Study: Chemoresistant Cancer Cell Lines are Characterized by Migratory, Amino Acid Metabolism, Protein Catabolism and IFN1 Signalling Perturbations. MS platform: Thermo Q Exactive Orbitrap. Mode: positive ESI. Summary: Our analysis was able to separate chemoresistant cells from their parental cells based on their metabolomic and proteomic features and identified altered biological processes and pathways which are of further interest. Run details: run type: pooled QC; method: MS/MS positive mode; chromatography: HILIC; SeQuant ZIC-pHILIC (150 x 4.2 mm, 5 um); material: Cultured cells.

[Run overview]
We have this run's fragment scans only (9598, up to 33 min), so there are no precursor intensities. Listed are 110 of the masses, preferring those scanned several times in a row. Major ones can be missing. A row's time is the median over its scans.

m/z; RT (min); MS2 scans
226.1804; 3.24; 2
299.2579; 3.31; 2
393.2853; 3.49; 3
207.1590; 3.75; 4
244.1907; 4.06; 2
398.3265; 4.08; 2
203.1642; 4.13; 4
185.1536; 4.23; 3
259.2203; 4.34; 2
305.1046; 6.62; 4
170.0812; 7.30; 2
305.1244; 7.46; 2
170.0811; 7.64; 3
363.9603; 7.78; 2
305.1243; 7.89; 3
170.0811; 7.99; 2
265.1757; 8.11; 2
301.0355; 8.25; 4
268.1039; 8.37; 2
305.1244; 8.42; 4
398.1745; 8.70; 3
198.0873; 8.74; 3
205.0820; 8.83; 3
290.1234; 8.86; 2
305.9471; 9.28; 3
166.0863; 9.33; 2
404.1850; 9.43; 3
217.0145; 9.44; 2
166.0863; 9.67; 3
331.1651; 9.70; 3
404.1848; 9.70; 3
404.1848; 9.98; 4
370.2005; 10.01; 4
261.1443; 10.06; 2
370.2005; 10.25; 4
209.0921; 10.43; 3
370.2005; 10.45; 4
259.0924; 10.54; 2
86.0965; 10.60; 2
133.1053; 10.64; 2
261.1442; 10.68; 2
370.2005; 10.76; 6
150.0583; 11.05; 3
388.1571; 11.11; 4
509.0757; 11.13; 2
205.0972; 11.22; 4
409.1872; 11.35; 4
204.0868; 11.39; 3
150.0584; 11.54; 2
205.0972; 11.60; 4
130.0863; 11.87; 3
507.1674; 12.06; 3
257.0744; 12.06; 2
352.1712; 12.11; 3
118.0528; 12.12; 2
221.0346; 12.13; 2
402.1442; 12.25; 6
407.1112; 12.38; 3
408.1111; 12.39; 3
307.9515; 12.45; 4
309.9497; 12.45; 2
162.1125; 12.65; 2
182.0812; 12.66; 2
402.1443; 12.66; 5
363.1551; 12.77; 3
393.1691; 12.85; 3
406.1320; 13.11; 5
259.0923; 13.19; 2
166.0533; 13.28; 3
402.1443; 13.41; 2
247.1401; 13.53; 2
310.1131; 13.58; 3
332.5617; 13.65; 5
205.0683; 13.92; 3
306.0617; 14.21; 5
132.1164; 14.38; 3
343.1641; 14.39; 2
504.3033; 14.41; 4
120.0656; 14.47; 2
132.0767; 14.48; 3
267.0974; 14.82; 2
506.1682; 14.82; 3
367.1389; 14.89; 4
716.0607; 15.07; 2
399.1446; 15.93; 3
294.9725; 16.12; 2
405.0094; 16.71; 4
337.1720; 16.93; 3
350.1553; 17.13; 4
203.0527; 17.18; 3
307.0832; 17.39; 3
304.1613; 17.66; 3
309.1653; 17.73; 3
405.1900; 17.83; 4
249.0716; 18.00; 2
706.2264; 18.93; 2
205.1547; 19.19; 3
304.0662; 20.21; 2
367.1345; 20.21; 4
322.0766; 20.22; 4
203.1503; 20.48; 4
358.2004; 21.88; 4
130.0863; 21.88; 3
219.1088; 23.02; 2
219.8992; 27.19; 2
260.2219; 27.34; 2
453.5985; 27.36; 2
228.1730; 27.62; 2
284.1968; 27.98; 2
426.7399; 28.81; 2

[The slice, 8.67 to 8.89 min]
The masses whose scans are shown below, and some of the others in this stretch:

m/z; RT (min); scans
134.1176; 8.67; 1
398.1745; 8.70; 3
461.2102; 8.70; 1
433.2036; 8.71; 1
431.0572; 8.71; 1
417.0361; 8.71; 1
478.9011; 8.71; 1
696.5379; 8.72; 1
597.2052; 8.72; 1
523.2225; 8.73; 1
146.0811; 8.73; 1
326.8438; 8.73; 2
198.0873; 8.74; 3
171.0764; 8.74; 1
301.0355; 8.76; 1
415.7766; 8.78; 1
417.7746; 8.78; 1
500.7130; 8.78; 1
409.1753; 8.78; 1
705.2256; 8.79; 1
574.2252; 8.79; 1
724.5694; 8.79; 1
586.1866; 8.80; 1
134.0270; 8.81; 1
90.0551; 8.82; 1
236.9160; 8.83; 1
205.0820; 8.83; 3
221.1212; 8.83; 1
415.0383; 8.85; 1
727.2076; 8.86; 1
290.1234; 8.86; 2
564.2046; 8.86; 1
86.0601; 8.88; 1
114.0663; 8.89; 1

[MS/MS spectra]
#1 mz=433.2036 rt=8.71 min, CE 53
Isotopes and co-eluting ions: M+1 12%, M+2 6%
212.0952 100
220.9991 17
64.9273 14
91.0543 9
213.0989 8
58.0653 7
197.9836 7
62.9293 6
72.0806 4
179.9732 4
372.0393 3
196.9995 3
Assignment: Fragments with one fitting formula: 91.0543 C7H7+, 58.0653 C3H8N+.

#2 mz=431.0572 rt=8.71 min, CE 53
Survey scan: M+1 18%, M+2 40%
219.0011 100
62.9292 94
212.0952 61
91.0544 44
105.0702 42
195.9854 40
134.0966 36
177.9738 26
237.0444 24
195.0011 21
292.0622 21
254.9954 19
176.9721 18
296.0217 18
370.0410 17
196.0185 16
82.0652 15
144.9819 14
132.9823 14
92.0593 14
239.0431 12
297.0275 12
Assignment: Fragments with one fitting formula: 134.0966 C9H12N+, 105.0702 C8H9+, 91.0544 C7H7+, 82.0652 C5H8N+.

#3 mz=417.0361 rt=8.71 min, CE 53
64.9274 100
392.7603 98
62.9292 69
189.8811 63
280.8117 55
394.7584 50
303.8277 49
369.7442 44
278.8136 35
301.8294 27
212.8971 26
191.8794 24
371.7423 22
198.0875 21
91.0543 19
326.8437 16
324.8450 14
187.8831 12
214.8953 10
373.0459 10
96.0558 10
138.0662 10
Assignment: Reads as inorganic or metal-containing ion. (p = 0.65) The spectrum may be mixed.

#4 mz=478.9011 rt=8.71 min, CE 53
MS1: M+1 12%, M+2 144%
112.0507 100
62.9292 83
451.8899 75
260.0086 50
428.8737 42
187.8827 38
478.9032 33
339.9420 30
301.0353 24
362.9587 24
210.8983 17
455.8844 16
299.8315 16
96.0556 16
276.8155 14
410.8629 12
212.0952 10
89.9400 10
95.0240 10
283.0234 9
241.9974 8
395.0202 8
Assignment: Losses from the precursor: HCN to 451.8899. Fragments with one fitting formula: 112.0507 C4H6N3O+, 96.0556 C4H6N3+, 95.0240 C4H3N2O+.

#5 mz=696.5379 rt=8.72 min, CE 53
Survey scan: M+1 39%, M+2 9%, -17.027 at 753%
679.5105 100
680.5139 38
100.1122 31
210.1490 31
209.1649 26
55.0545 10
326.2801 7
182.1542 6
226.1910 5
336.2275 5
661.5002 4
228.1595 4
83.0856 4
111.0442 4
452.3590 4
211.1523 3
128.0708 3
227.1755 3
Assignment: [M+NH4]+ of C36H66N6O6; a weak lead is O=C1CCCCC(=O)NCCCCCCNC(=O)CCCCC(=O)NCCCCCCNC(=O)CCCCC(=O)NCCCCCCN1 or something close to it. (p = 0.51).
Ranked candidates for C36H66N6O6 [M+NH4]+:
- O=C1CCCCC(=O)NCCCCCCNC(=O)CCCCC(=O)NCCCCCCNC(=O)CCCCC(=O)NCCCCCCN1 (0.36)
- other (0.64)
Annotated peaks:
- m/z 55.0545 C4H7+
- m/z 83.0856 C6H11+
- m/z 100.1122 C6H14N+
- m/z 182.1542 C11H20NO+
- m/z 209.1649 C12H21N2O+
- m/z 210.1490 C12H20NO2+
- m/z 226.1910 C12H24N3O+
- m/z 228.1595 C12H22NO3+
- m/z 326.2801 C18H36N3O2+
- m/z 661.5002 C36H65N6O5+ loss of H2O + NH3
- m/z 679.5105 C36H67N6O6+ loss of NH3

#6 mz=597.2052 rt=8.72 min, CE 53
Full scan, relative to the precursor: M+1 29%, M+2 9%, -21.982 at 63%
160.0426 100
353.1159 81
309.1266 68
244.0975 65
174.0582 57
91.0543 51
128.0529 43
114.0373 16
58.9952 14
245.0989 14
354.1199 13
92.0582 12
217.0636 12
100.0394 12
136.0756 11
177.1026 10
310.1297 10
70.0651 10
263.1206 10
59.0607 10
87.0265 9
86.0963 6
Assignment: Fragments with one fitting formula: 136.0756 C8H10NO+, 100.0394 C4H6NO2+, 91.0543 C7H7+, 86.0963 C5H12N+, 70.0651 C4H8N+, 59.0607 C2H7N2+.

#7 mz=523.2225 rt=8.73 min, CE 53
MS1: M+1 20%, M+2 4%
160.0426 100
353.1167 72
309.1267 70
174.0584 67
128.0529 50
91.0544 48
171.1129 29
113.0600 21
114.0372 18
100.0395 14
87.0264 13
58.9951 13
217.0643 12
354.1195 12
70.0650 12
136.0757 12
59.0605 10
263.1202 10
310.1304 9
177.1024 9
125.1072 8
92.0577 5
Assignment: Best ion formula, uncertain: C24H35N4O7S+. (p = 0.61).
Annotated peaks:
- m/z 58.9951 C2H3S+
- m/z 59.0605 C2H7N2+
- m/z 70.0650 C4H8N+
- m/z 87.0264 C4H7S+
- m/z 91.0544 C7H7+
- m/z 100.0395 C4H6NO2+
- m/z 113.0600 C6H9O2+
- m/z 114.0372 C5H8NS+
- m/z 125.1072 C7H13N2+
- m/z 128.0529 C6H10NS+
- m/z 136.0757 C8H10NO+
- m/z 160.0426 C6H10NO2S+
- m/z 171.1129 C8H15N2O2+
- m/z 174.0584 C7H12NO2S+
- m/z 177.1024 C10H13N2O+
- m/z 309.1267 C15H21N2O3S+
- m/z 353.1167 C16H21N2O5S+

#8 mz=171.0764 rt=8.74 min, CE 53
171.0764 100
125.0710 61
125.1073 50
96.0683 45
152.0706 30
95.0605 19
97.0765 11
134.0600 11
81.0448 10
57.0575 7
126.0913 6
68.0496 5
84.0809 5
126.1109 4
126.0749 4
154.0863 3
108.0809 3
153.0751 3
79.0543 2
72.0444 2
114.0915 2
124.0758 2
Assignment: Tentatively 1-methyl-5-imidazolelactic acid, Cn1cncc1CC(O)C(=O)O (C7H10N2O3, [M+H]+). (p = 0.63) Class: Azoles. The spectrum may be mixed.
Ranked candidates for C7H10N2O3 [M+H]+:
- 1-methyl-5-imidazolelactic acid, Cn1cncc1CC(O)C(=O)O (0.63)
- 2-hydroxy-3-(1-methylimidazol-4-yl)propanoic acid, Cn1cnc(CC(O)C(=O)O)c1 (0.06)
- other (0.31)
Annotated peaks:
- m/z 68.0496 C4H6N+
- m/z 79.0543 C6H7+ loss of CH4N2O3
- m/z 81.0448 C4H5N2+ loss of C3H6O3
- m/z 84.0809 C5H10N+ loss of C2HNO3
- m/z 95.0605 C5H7N2+ loss of C2H4O3
- m/z 97.0765 C5H9N2+ loss of C2H2O3
- m/z 125.0710 C6H9N2O+ loss of CH2O2
- m/z 171.0764 C7H11N2O3+ precursor

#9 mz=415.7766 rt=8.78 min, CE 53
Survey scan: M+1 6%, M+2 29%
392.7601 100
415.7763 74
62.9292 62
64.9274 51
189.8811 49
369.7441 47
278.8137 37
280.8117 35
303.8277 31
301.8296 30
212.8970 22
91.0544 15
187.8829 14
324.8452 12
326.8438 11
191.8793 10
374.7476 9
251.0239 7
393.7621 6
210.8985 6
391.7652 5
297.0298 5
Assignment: Reads as inorganic or metal-containing ion. (p = 0.80)

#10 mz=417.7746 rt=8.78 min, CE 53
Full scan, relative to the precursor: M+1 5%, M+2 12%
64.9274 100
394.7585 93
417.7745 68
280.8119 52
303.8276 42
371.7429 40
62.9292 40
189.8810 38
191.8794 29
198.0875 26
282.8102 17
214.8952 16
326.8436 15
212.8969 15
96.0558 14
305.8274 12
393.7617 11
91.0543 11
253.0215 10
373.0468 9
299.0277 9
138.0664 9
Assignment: Reads as inorganic or metal-containing ion. (p = 0.80)

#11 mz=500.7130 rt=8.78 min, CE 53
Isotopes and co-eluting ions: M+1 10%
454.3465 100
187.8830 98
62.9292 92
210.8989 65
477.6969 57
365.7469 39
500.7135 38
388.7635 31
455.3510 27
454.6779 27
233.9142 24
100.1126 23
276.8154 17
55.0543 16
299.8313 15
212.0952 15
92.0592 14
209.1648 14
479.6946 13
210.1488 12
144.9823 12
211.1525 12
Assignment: Reads as inorganic or metal-containing ion. (p = 0.80)

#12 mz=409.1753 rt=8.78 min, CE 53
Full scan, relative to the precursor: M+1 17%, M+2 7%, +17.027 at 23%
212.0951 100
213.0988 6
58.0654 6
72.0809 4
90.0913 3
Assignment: Fragments with one fitting formula: 58.0654 C3H8N+. Formula candidates: C15H29N4O7S+ 0.09.

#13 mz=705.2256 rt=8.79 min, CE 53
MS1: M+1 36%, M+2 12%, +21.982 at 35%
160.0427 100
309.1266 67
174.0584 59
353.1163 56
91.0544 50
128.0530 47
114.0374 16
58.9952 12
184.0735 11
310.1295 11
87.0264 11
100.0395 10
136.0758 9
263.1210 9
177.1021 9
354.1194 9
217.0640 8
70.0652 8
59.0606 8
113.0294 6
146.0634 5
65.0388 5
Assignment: Best ion formula, uncertain: C32H41N4O10S2+. (p = 0.81).
Annotated peaks:
- m/z 58.9952 C2H3S+
- m/z 59.0606 C2H7N2+
- m/z 65.0388 C5H5+
- m/z 70.0652 C4H8N+
- m/z 87.0264 C4H7S+
- m/z 91.0544 C7H7+
- m/z 100.0395 C4H6NO2+
- m/z 114.0374 C5H8NS+
- m/z 128.0530 C6H10NS+
- m/z 136.0758 C8H10NO+
- m/z 146.0634 C6H12NOS+
- m/z 160.0427 C6H10NO2S+
- m/z 174.0584 C7H12NO2S+
- m/z 177.1021 C10H13N2O+
- m/z 263.1210 C14H19N2OS+
- m/z 309.1266 C15H21N2O3S+
- m/z 353.1163 C16H21N2O5S+

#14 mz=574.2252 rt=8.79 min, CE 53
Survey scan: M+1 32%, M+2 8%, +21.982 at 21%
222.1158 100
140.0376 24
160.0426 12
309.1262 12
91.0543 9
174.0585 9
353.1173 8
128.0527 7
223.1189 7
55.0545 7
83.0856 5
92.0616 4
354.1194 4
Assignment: Fragments with one fitting formula: 91.0543 C7H7+, 55.0545 C4H7+. Formula candidates: C25H40N3O8S2+ 0.37.

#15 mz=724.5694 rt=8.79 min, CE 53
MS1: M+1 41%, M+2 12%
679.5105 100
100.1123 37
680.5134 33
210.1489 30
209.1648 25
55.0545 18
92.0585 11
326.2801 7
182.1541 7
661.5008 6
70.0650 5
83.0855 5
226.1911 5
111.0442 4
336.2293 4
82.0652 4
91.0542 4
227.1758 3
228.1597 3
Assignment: Fragments with one fitting formula: 100.1123 C6H14N+, 83.0855 C6H11+, 70.0650 C4H8N+, 55.0545 C4H7+.

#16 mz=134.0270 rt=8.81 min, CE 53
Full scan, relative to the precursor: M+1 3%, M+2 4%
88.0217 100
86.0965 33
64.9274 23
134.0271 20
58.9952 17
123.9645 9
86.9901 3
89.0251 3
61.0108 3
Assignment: [M+H]+ of C4H7NO2S; a weak lead is Thiazolidine-4-carboxylic acid, O=C(O)C1CSCN1 or something close to it. (p = 0.62). Class: Carboxylic acids and derivatives.
Ranked candidates for C4H7NO2S [M+H]+:
- Thiazolidine-4-carboxylic acid, O=C(O)C1CSCN1 (0.34)
- 3,4-dihydro-2H-1,3-thiazole-1-carboxylic acid, O=C(O)S1=CCNC1 (0.11)
- 1,3-thiazolidin-4-yl formate, O=COC1CSCN1 (0.04)
- other (0.51)
Annotated peaks:
- m/z 58.9952 C2H3S+ loss of C2H5NO2
- m/z 88.0217 C3H6NS+ loss of CH2O2
- m/z 134.0271 C4H8NO2S+ precursor

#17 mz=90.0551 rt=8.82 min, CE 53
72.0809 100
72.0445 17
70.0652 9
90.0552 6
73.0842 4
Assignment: Ion formula C3H8NO2+; adduct and structure open. Some main peaks are unassigned, so the spectrum may be mixed.

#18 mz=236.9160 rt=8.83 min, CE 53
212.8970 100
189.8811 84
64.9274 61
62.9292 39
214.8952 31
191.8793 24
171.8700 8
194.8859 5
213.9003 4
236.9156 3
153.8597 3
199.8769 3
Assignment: Reads as inorganic or metal-containing ion. (p = 0.80)

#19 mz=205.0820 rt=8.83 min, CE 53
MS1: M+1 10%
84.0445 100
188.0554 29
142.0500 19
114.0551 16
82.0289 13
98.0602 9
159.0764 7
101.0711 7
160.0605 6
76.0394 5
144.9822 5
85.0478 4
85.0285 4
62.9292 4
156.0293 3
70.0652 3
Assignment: Ion C7H13N2O5+, likely [M+H]+ of C7H12N2O5; structure open. (p = 0.82). Class: Carboxylic acids and derivatives.
Annotated peaks:
- m/z 76.0394 C2H6NO2+
- m/z 82.0289 C4H4NO+
- m/z 84.0445 C4H6NO+
- m/z 98.0602 C5H8NO+
- m/z 101.0711 C4H9N2O+
- m/z 114.0551 C5H8NO2+ loss of C2H5NO3
- m/z 142.0500 C6H8NO3+ loss of CH5NO2
- m/z 159.0764 C6H11N2O3+ loss of CH2O2
- m/z 160.0605 C6H10NO4+ loss of CH3NO
- m/z 188.0554 C7H10NO5+ loss of NH3

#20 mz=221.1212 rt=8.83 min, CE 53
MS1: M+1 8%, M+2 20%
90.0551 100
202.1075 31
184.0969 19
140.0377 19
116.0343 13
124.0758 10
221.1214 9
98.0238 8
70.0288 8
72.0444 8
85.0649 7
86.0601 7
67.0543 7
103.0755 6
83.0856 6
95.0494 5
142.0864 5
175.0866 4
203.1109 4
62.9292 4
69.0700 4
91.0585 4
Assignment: Likely pantothenic acid, CC(C)(CO)C(O)C(=O)NCCC(=O)O (C9H17NO5, [M+H]+). What was isolated is the M+1 isotope of that ion. (p = 0.81)

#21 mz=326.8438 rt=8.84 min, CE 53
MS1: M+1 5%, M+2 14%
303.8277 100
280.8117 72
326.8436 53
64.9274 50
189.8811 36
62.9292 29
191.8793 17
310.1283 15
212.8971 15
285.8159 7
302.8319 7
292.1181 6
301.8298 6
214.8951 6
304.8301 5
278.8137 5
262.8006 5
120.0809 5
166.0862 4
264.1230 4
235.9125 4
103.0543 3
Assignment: Reads as inorganic or metal-containing ion. (p = 0.80)

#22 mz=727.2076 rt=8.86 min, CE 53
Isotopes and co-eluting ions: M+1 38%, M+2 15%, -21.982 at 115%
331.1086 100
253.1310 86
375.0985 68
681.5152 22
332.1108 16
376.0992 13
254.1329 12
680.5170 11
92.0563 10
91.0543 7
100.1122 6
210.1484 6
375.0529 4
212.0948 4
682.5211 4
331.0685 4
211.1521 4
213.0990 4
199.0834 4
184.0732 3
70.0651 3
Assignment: Tentatively Benzylpenicilloic acid, CC1(C)SC(C(NC(=O)Cc2ccccc2)C(=O)O)NC1C(=O)O (C16H20N2O5S, [2M+Na]+). (p = 0.63). Class: Carboxylic acids and derivatives. Another ion of the same compound would help confirm this.
Annotated peaks:
- m/z 91.0543 C7H7+
- m/z 100.1122 C6H14N+
- m/z 210.1484 C12H20NO2+
- m/z 212.0948 C7H18NO4S+
- m/z 253.1310 C14H18N2NaO+

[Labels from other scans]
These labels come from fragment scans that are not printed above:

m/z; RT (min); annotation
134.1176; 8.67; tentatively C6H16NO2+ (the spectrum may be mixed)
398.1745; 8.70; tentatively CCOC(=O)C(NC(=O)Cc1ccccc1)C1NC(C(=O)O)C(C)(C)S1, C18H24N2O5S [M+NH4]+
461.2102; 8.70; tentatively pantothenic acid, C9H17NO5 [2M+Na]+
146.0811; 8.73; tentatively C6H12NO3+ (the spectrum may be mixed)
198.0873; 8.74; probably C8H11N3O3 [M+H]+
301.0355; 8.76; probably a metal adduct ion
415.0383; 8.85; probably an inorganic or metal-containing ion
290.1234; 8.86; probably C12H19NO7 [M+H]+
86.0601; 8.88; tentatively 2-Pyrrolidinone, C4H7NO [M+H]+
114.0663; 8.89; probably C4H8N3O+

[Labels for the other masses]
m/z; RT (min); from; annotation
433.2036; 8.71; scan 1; no label
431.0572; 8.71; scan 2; no label
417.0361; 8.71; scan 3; probably an inorganic or metal-containing ion
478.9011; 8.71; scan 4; no label
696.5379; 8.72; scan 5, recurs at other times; tentatively O=C1CCCCC(=O)NCCCCCCNC(=O)CCCCC(=O)NCCCCCCNC(=O)CCCCC(=O)NCCCCCCN1 or an isomer, C36H66N6O6 [M+NH4]+, usually a lab contaminant (perhaps background, or a peak's tail)
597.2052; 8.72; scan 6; no label
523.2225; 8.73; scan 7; tentatively C24H35N4O7S+
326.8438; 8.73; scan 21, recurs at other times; probably an inorganic or metal-containing ion (perhaps background, or a peak's tail)
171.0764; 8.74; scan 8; tentatively 1-methyl-5-imidazolelactic acid, C7H10N2O3 [M+H]+ (the spectrum may be mixed)
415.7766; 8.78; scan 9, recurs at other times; probably an inorganic or metal-containing ion (perhaps background, or a peak's tail)
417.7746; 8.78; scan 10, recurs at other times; probably an inorganic or metal-containing ion (perhaps background, or a peak's tail)
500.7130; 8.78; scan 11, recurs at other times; probably an inorganic or metal-containing ion (perhaps background, or a peak's tail)
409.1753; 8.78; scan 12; no label
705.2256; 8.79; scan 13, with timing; probably [2M+H]+ of the molecule that gives 727.2076 (tentatively Benzylpenicilloic acid)
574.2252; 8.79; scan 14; no label
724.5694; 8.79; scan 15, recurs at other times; no label (perhaps background, or a peak's tail)
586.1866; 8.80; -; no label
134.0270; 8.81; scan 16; tentatively Thiazolidine-4-carboxylic acid or an isomer, C4H7NO2S [M+H]+
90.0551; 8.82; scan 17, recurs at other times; probably C3H8NO2+ (the spectrum may be mixed) (perhaps background, or a peak's tail)
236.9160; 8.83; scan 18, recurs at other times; probably an inorganic or metal-containing ion (perhaps background, or a peak's tail)
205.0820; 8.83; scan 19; probably C7H12N2O5 [M+H]+
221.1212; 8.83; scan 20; perhaps an isotope peak of C9H18NO5+
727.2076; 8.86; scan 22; tentatively Benzylpenicilloic acid, C16H20N2O5S [2M+Na]+
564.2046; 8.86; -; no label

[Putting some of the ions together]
- At 8.86 min, 2 masses probably come from one molecule, tentatively Benzylpenicilloic acid (C16H20N2O5S): 727.2076 [2M+Na]+ and 705.2256 [2M+H]+.